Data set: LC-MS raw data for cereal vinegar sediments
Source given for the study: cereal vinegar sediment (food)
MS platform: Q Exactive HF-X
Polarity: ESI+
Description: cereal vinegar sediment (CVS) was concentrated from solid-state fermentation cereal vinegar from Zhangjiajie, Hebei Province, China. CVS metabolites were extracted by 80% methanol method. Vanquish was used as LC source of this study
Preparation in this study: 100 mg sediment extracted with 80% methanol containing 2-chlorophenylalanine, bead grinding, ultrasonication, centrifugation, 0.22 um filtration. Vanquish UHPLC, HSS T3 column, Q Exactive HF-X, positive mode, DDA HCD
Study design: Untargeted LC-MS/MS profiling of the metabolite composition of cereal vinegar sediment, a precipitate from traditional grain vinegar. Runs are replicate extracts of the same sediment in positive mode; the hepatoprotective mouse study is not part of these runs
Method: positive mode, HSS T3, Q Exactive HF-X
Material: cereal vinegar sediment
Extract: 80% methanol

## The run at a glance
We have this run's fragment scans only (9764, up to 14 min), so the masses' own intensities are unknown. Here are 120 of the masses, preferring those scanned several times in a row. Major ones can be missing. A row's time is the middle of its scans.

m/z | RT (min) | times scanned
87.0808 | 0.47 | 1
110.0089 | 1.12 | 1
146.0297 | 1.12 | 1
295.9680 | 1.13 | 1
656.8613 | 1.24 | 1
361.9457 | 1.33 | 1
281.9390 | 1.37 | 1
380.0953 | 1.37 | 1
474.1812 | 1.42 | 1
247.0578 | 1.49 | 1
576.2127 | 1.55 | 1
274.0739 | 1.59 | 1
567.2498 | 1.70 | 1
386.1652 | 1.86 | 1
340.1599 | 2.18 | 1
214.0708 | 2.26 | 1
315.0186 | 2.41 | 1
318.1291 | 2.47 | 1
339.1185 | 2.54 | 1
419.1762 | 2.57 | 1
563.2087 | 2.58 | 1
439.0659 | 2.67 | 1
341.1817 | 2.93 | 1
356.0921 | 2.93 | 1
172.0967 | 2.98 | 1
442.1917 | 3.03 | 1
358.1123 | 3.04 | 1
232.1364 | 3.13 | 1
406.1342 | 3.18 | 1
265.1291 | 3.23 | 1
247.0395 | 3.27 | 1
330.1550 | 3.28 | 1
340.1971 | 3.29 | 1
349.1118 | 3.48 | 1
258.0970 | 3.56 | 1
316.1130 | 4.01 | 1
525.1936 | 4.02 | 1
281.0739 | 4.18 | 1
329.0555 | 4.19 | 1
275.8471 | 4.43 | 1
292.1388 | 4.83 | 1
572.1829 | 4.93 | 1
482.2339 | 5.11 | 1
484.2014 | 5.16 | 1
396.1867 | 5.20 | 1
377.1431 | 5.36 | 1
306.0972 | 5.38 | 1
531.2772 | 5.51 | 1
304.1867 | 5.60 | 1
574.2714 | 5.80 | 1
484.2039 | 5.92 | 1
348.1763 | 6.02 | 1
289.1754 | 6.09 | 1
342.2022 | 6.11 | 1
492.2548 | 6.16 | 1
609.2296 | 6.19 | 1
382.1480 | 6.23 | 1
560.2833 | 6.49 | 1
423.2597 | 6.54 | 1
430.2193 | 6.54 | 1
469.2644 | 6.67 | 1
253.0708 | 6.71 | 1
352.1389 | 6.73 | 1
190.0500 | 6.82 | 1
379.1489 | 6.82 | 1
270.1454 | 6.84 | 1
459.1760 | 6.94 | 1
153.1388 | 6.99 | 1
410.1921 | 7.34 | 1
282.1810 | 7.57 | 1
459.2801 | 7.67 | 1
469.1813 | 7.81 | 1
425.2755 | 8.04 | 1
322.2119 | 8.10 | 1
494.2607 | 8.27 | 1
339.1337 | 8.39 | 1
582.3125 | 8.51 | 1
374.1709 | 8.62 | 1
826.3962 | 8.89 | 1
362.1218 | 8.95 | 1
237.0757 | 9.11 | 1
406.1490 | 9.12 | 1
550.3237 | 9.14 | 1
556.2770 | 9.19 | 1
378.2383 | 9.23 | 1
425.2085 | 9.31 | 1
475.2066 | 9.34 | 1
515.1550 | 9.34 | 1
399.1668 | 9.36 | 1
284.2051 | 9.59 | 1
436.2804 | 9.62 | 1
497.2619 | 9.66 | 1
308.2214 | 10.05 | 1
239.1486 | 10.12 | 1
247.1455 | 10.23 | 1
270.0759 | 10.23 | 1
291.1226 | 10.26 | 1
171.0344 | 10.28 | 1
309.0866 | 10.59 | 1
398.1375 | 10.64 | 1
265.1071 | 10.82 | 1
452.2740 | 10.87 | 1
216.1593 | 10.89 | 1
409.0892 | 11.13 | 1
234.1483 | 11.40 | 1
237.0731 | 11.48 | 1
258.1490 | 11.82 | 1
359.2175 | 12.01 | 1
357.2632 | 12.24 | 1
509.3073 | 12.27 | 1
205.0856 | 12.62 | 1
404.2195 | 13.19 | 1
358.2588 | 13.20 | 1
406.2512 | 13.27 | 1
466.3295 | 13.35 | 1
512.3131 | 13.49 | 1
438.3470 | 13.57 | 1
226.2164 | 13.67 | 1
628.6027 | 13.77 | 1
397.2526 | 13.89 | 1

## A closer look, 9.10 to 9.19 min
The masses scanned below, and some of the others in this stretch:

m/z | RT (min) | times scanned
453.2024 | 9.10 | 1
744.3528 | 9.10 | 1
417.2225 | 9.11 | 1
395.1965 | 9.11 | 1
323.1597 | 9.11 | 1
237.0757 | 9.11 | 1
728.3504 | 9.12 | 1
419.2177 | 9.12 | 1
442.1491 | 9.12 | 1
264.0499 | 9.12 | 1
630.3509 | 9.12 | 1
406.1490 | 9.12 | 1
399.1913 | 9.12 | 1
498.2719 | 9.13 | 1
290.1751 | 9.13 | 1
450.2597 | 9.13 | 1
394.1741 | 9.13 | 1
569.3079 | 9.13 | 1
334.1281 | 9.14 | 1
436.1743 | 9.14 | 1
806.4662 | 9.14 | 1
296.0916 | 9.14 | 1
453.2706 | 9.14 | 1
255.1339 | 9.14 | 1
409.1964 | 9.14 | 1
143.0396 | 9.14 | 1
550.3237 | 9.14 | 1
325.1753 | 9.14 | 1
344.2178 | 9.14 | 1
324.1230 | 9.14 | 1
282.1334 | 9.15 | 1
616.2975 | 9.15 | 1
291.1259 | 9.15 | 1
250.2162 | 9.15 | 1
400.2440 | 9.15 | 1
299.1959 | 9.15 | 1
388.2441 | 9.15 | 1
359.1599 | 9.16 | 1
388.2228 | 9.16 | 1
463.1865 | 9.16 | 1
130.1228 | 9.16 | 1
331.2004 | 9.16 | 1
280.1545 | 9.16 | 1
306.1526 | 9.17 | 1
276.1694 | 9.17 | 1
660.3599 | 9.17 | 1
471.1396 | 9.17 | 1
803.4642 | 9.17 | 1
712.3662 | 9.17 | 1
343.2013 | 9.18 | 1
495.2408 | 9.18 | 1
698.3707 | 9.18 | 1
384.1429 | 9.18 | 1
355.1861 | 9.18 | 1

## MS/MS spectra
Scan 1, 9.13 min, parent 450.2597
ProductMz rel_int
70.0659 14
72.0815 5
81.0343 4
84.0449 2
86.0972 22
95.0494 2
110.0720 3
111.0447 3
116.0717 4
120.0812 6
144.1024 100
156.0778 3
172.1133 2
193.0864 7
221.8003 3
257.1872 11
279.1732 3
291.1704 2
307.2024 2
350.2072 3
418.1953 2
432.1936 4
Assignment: Formula candidates: C23H36N3O6+ 0.41. Fragments with one fitting formula: 144.1024 C7H14NO2+, 120.0812 C8H10N+, 86.0972 C5H12N+, 72.0815 C4H10N+, 70.0659 C4H8N+. Often a marker: 86.0972 (leucine or isoleucine immonium); isomers are possible.

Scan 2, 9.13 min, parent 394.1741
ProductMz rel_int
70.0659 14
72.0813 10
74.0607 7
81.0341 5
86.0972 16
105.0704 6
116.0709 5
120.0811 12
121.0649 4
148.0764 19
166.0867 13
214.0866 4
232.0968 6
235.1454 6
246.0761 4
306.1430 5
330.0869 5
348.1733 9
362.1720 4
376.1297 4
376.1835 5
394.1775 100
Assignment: Ion formula probably C22H24N3O4+.
Annotated peaks: 394.1775 C22H24N3O4+ precursor | 348.1733 C21H22N3O2+ (CH2O2 lost) | 235.1454 C13H19N2O2+ (C9H5NO2 lost) | 214.0866 C13H12NO2+ (C9H12N2O2 lost) | 166.0867 C9H12NO2+ | 148.0764 C9H10NO+ | 121.0649 C8H9O+ | 120.0811 C8H10N+ | 116.0709 C5H10NO2+ | 105.0704 C8H9+ | 86.0972 C5H12N+ | 81.0341 C5H5O+ | 74.0607 C3H8NO+ | 72.0813 C4H10N+ | 70.0659 C4H8N+

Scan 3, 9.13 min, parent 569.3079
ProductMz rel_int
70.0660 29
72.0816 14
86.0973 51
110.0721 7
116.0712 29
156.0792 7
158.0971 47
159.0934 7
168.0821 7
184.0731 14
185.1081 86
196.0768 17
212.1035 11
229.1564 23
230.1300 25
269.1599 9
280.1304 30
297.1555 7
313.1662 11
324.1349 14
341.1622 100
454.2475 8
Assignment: C29H41N6O6+; most likely C29H40N6O6 as [M+H]+. No structure assigned.
Annotated peaks: 454.2475 C24H32N5O4+ (C5H9NO2 lost) | 341.1622 C18H21N4O3+ | 324.1349 C18H18N3O3+ | 280.1304 C13H18N3O4+ | 230.1300 C13H16N3O+ | 229.1564 C11H21N2O3+ | 212.1035 C9H14N3O3+ | 196.0768 C13H10NO+ | 185.1081 C12H13N2+ | 168.0821 C12H10N+ | 159.0934 C10H11N2+ | 158.0971 C11H12N+ | 116.0712 C5H10NO2+ | 110.0721 C5H8N3+ | 86.0973 C5H12N+ | 72.0816 C4H10N+ | 70.0660 C4H8N+

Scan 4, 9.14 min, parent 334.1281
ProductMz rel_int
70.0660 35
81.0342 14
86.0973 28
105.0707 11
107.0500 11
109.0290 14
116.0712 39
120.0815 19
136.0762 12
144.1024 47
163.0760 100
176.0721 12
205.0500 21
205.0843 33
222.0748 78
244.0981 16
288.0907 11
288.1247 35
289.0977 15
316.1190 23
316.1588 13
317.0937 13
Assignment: C17H20NO6+; most likely C17H19NO6 as [M+H]+. No structure assigned.
Annotated peaks: 316.1190 C17H18NO5+ (H2O lost) | 288.1247 C16H18NO4+ (CH2O2 lost) | 244.0981 C14H14NO3+ (C3H6O3 lost) | 205.0500 C11H9O4+ (C6H11NO2 lost) | 176.0721 C10H10NO2+ (C7H10O4 lost) | 163.0760 C10H11O2+ (C7H9NO4 lost) | 144.1024 C7H14NO2+ (C10H6O4 lost) | 136.0762 C8H10NO+ (C9H10O5 lost) | 120.0815 C8H10N+ | 116.0712 C5H10NO2+ | 109.0290 C6H5O2+ | 107.0500 C7H7O+ | 105.0707 C8H9+ | 86.0973 C5H12N+ | 81.0342 C5H5O+ | 70.0660 C4H8N+

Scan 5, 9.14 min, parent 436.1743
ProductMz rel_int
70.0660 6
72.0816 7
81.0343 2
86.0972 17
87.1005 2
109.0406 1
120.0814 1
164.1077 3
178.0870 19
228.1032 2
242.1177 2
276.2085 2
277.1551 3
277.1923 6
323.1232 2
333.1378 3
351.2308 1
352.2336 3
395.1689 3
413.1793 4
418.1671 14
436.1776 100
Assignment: Ion formula probably C25H26NO6+.
Annotated peaks: 436.1776 C25H26NO6+ precursor | 418.1671 C25H24NO5+ (H2O lost) | 333.1378 C21H19NO3+• | 242.1177 C15H16NO2+ (C10H10O4 lost) | 228.1032 C14H14NO2+ | 178.0870 C10H12NO2+ | 164.1077 C10H14NO+ | 120.0814 C8H10N+ | 86.0972 C5H12N+ | 81.0343 C5H5O+ | 72.0816 C4H10N+ | 70.0660 C4H8N+

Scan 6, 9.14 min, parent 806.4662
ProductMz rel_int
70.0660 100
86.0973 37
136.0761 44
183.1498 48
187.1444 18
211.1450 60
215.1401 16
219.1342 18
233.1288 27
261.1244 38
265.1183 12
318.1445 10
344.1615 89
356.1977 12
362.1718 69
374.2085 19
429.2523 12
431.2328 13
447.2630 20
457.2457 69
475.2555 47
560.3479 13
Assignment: Fragments with one fitting formula: 136.0761 C8H10NO+, 86.0973 C5H12N+, 70.0660 C4H8N+. Often a marker: 136.0761 (tyrosine immonium), 86.0973 (leucine or isoleucine immonium), 70.0660 (proline immonium); isomers are possible.

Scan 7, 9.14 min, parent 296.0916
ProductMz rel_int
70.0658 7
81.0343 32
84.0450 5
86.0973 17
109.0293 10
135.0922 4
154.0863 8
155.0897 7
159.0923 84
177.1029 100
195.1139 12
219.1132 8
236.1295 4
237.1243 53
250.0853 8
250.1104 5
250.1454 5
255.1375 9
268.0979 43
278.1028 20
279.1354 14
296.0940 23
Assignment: Ion formula C17H14NO4+; adduct and structure open. A better scan would help confirm this. Some main peaks are unassigned, so the spectrum may be mixed.

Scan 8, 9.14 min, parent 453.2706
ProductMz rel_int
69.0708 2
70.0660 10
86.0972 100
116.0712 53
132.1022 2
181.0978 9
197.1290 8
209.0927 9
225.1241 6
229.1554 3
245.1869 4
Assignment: Ion formula C22H37N4O6+; adduct and structure open.
Annotated peaks: 245.1869 C12H25N2O3+ | 225.1241 C11H17N2O3+ | 209.0927 C10H13N2O3+ | 197.1290 C10H17N2O2+ | 181.0978 C9H13N2O2+ | 116.0712 C5H10NO2+ | 86.0972 C5H12N+ | 70.0660 C4H8N+

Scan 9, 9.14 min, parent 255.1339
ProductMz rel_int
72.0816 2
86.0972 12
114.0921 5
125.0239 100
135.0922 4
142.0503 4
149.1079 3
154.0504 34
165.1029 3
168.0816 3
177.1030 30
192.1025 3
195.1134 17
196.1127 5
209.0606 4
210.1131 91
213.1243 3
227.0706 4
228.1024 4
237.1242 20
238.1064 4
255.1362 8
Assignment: C12H19N2O4+; most likely C12H18N2O4 as [M+H]+. No structure assigned.
Annotated peaks: 255.1362 C12H19N2O4+ precursor | 237.1242 C12H17N2O3+ (H2O lost) | 210.1131 C11H16NO3+ (CH3NO lost) | 195.1134 C10H15N2O2+ (C2H4O2 lost) | 177.1030 C10H13N2O+ (C2H6O3 lost) | 154.0504 C7H8NO3+ (C5H11NO lost) | 142.0503 C6H8NO3+ (C6H11NO lost) | 125.0239 C6H5O3+ (C6H14N2O lost) | 114.0921 C6H12NO+ (C6H7NO3 lost) | 86.0972 C5H12N+ (C7H7NO4 lost)

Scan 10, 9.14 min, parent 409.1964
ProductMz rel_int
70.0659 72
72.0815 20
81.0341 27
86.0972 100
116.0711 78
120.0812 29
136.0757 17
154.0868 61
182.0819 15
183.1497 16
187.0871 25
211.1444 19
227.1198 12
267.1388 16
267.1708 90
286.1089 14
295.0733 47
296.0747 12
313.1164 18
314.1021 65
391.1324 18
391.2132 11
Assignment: Formula candidates: C20H29N2O7+ 0.34. Fragments with one fitting formula: 154.0868 C8H12NO2+, 120.0812 C8H10N+, 116.0711 C5H10NO2+, 86.0972 C5H12N+, 81.0341 C5H5O+, 72.0815 C4H10N+, 70.0659 C4H8N+. Often a marker: 120.0812 (phenylalanine immonium), 86.0972 (leucine or isoleucine immonium), 70.0659 (proline immonium); isomers are possible.

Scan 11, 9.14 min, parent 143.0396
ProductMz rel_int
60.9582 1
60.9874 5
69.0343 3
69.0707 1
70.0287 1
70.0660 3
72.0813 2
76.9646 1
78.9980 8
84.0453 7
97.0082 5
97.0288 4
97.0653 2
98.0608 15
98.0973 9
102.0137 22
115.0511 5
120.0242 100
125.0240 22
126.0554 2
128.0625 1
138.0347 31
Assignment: Fragments with one fitting formula: 98.0608 C5H8NO+, 84.0453 C4H6NO+.

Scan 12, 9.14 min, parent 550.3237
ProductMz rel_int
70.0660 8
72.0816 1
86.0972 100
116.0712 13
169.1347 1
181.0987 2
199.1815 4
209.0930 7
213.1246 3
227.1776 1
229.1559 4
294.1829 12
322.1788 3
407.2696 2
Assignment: Ion formula probably C27H44N5O7+. This ion alone may not settle the call.
Annotated peaks: 294.1829 C15H24N3O3+ | 229.1559 C11H21N2O3+ | 209.0930 C10H13N2O3+ | 199.1815 C11H23N2O+ | 116.0712 C5H10NO2+ | 86.0972 C5H12N+ | 70.0660 C4H8N+

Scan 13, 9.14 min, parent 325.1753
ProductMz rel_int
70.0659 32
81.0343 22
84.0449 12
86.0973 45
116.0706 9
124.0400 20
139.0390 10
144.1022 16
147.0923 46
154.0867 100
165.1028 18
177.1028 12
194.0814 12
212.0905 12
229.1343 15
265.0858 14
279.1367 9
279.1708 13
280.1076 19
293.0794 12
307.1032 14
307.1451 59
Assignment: Ion formula probably C16H25N2O5+.
Annotated peaks: 279.1708 C15H23N2O3+ (CH2O2 lost) | 229.1343 C14H17N2O+ | 194.0814 C10H12NO3+ (C6H13NO2 lost) | 177.1028 C10H13N2O+ (C6H12O4 lost) | 165.1028 C9H13N2O+ (C7H12O4 lost) | 154.0867 C8H12NO2+ (C8H13NO3 lost) | 147.0923 C9H11N2+ (C7H14O5 lost) | 144.1022 C7H14NO2+ (C9H11NO3 lost) | 139.0390 C7H7O3+ (C9H18N2O2 lost) | 124.0400 C6H6NO2+ | 116.0706 C5H10NO2+ | 86.0973 C5H12N+ | 84.0449 C4H6NO+ | 81.0343 C5H5O+ | 70.0659 C4H8N+

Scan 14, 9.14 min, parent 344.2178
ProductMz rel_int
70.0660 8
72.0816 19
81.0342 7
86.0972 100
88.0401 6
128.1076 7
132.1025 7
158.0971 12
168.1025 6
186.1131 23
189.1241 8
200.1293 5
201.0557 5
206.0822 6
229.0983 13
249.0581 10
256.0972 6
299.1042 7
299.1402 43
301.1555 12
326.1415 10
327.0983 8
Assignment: Ion formula probably C16H30N3O5+.
Annotated peaks: 200.1293 C10H18NO3+ (C6H12N2O2 lost) | 189.1241 C8H17N2O3+ (C8H13NO2 lost) | 186.1131 C9H16NO3+ (C7H14N2O2 lost) | 168.1025 C9H14NO2+ (C7H16N2O3 lost) | 158.0971 C11H12N+ | 132.1025 C6H14NO2+ | 128.1076 C7H14NO+ | 88.0401 C3H6NO2+ | 86.0972 C5H12N+ | 81.0342 C5H5O+ | 72.0816 C4H10N+ | 70.0660 C4H8N+

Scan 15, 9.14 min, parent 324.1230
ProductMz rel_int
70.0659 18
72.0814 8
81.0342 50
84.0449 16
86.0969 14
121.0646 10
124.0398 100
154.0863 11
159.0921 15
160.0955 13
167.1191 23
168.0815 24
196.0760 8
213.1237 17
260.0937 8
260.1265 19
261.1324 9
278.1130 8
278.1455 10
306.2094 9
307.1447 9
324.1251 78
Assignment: Fragments with one fitting formula: 167.1191 C9H15N2O+, 159.0921 C10H11N2+, 124.0398 C6H6NO2+, 86.0969 C5H12N+, 84.0449 C4H6NO+, 81.0342 C5H5O+, 72.0814 C4H10N+, 70.0659 C4H8N+. Often a marker: 159.0921 (tryptophan immonium), 84.0449 (glutamate or glutamine fragment), 70.0659 (proline immonium); isomers are possible.

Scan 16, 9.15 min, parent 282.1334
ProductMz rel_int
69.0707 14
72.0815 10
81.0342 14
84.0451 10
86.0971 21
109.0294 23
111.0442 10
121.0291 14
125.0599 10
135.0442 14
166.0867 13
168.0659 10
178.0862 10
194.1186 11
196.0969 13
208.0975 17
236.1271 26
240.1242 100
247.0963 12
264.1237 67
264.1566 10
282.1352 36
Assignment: C14H20NO5+; most likely C14H19NO5 as [M+H]+. No structure assigned.
Annotated peaks: 282.1352 C14H20NO5+ precursor | 264.1237 C14H18NO4+ (H2O lost) | 240.1242 C12H18NO4+ (C2H2O lost) | 208.0975 C11H14NO3+ (C3H6O2 lost) | 196.0969 C10H14NO3+ (C4H6O2 lost) | 194.1186 C11H16NO2+ (C3H4O3 lost) | 178.0862 C10H12NO2+ (C4H8O3 lost) | 168.0659 C8H10NO3+ (C6H10O2 lost) | 166.0867 C9H12NO2+ (C5H8O3 lost) | 135.0442 C8H7O2+ (C6H13NO3 lost) | 125.0599 C7H9O2+ (C7H11NO3 lost) | 121.0291 C7H5O2+ (C7H15NO3 lost) | 111.0442 C6H7O2+ (C8H13NO3 lost) | 109.0294 C6H5O2+ (C8H15NO3 lost) | 86.0971 C5H12N+ (C9H8O5 lost) | 84.0451 C4H6NO+ (C10H14O4 lost) | 81.0342 C5H5O+ | 72.0815 C4H10N+ | 69.0707 C5H9+

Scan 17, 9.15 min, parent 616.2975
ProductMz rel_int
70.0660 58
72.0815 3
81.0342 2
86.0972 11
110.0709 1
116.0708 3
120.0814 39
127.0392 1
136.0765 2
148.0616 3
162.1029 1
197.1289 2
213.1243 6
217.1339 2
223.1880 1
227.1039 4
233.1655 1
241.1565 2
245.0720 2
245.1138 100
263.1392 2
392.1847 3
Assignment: Ion formula C30H42N5O9+; adduct and structure open. Likely class: Polypeptides.
Annotated peaks: 245.1138 C10H17N2O5+ | 227.1039 C10H15N2O4+ | 213.1243 C10H17N2O3+ | 120.0814 C8H10N+ | 86.0972 C5H12N+ | 70.0660 C4H8N+

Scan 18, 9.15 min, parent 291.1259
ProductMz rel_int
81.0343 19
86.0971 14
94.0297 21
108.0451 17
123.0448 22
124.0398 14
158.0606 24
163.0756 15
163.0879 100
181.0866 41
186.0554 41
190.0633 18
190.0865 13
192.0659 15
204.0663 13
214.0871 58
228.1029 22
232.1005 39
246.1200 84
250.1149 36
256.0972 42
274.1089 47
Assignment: Fragments with one fitting formula: 108.0451 C6H6NO+, 94.0297 C5H4NO+, 86.0971 C5H12N+, 81.0343 C5H5O+.

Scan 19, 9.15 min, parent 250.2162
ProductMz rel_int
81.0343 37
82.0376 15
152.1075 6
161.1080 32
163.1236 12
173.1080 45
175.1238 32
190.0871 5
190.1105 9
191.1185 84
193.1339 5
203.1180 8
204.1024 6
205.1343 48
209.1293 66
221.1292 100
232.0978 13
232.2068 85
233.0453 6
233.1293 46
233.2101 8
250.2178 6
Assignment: Ion formula probably C16H28NO+. Some main peaks are unassigned, so the spectrum may be mixed.

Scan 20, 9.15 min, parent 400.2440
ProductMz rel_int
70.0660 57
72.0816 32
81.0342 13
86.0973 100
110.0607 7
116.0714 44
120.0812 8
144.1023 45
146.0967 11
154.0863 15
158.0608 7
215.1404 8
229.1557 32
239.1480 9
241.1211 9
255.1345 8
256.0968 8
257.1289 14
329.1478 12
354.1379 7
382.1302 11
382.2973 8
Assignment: C19H34N3O6+; most likely C19H33N3O6 as [M+H]+. No structure assigned.
Annotated peaks: 255.1345 C12H19N2O4+ (C7H15NO2 lost) | 229.1557 C11H21N2O3+ (C8H13NO3 lost) | 215.1404 C10H19N2O3+ (C9H15NO3 lost) | 158.0608 C10H8NO+ | 154.0863 C8H12NO2+ | 146.0967 C10H12N+ | 144.1023 C7H14NO2+ | 120.0812 C8H10N+ | 116.0714 C5H10NO2+ | 110.0607 C6H8NO+ | 86.0973 C5H12N+ | 81.0342 C5H5O+ | 72.0816 C4H10N+ | 70.0660 C4H8N+

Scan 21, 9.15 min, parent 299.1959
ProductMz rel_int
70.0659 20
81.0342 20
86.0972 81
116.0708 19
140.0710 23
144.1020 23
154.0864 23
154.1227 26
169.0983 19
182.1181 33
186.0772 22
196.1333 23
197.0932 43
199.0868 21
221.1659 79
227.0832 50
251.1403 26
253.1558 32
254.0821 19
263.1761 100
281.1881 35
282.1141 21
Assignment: Formula candidates: C15H27N2O4+ 0.87. The first would be C15H26N2O4 as [M+H]+. Assuming C15H27N2O4+: assigned product ions: 281.1881 C15H25N2O3+, 263.1761 C15H23N2O2+, 253.1558 C13H21N2O3+, 251.1403 C13H19N2O3+, 221.1659 C13H21N2O+, 197.0932 C9H13N2O3+, 196.1333 C11H18NO2+, 186.0772 C8H12NO4+, 182.1181 C10H16NO2+, 169.0983 C8H13N2O2+, 154.1227 C9H16NO+, 154.0864 C8H12NO2+, 144.1020 C7H14NO2+, 140.0710 C7H10NO2+, 116.0708 C5H10NO2+, 86.0972 C5H12N+, 81.0342 C5H5O+, 70.0659 C4H8N+. Losses from the precursor: 2 H2O to 263.1761, C2H6O to 253.1558.

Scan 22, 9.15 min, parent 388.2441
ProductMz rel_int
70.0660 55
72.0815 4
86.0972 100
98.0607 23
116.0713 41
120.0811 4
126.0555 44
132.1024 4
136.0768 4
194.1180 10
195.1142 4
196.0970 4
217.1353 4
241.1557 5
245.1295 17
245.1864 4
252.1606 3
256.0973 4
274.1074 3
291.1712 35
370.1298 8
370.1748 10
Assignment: C18H34N3O6+; most likely C18H33N3O6 as [M+H]+. No structure assigned.
Annotated peaks: 291.1712 C16H23N2O3+ | 241.1557 C12H21N2O3+ (C6H13NO3 lost) | 195.1142 C10H15N2O2+ (C8H19NO4 lost) | 194.1180 C11H16NO2+ (C7H18N2O4 lost) | 126.0555 C6H8NO2+ | 120.0811 C8H10N+ | 116.0713 C5H10NO2+ | 98.0607 C5H8NO+ | 86.0972 C5H12N+ | 70.0660 C4H8N+

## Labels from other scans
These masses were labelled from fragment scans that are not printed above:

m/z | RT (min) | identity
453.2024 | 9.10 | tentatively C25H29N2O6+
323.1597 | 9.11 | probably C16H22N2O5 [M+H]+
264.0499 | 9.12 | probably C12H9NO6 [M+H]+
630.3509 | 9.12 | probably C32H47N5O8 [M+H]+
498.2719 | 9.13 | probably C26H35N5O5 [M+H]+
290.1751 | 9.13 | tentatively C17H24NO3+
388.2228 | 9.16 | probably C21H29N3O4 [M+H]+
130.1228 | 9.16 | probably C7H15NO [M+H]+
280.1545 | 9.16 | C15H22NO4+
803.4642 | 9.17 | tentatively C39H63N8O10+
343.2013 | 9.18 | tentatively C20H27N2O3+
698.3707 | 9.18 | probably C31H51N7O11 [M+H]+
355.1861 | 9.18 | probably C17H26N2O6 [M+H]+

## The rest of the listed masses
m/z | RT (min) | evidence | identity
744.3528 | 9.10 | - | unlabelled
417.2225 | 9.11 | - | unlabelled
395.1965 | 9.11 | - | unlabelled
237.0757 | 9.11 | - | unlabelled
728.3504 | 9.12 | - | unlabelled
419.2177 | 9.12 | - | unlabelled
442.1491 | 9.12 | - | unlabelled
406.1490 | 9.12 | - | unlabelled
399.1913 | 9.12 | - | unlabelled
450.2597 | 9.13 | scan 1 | unlabelled
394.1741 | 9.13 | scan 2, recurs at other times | tentatively C22H24N3O4+ (perhaps background, or a peak's tail)
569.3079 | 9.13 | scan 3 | probably C29H40N6O6 [M+H]+
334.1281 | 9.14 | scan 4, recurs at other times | probably C17H19NO6 [M+H]+ (perhaps background, or a peak's tail)
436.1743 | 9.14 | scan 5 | tentatively C25H26NO6+
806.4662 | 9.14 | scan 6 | unlabelled
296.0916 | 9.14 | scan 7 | probably C17H14NO4+ (the spectrum may be mixed)
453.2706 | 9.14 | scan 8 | C22H37N4O6+
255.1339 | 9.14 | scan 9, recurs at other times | probably C12H18N2O4 [M+H]+ (perhaps background, or a peak's tail)
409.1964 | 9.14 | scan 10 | unlabelled
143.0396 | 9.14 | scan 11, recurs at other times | unlabelled (perhaps background, or a peak's tail)
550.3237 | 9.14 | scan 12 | tentatively C27H44N5O7+
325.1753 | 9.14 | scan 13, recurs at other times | tentatively C16H25N2O5+ (perhaps background, or a peak's tail)
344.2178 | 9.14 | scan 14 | tentatively C16H30N3O5+
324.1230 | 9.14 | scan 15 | unlabelled
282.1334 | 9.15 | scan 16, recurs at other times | probably C14H19NO5 [M+H]+ (perhaps background, or a peak's tail)
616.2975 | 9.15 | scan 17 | C30H42N5O9+
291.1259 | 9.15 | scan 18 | unlabelled
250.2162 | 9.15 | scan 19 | tentatively C16H28NO+ (the spectrum may be mixed)
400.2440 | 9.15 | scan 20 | probably C19H33N3O6 [M+H]+
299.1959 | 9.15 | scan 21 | unlabelled
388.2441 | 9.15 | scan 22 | probably C18H33N3O6 [M+H]+
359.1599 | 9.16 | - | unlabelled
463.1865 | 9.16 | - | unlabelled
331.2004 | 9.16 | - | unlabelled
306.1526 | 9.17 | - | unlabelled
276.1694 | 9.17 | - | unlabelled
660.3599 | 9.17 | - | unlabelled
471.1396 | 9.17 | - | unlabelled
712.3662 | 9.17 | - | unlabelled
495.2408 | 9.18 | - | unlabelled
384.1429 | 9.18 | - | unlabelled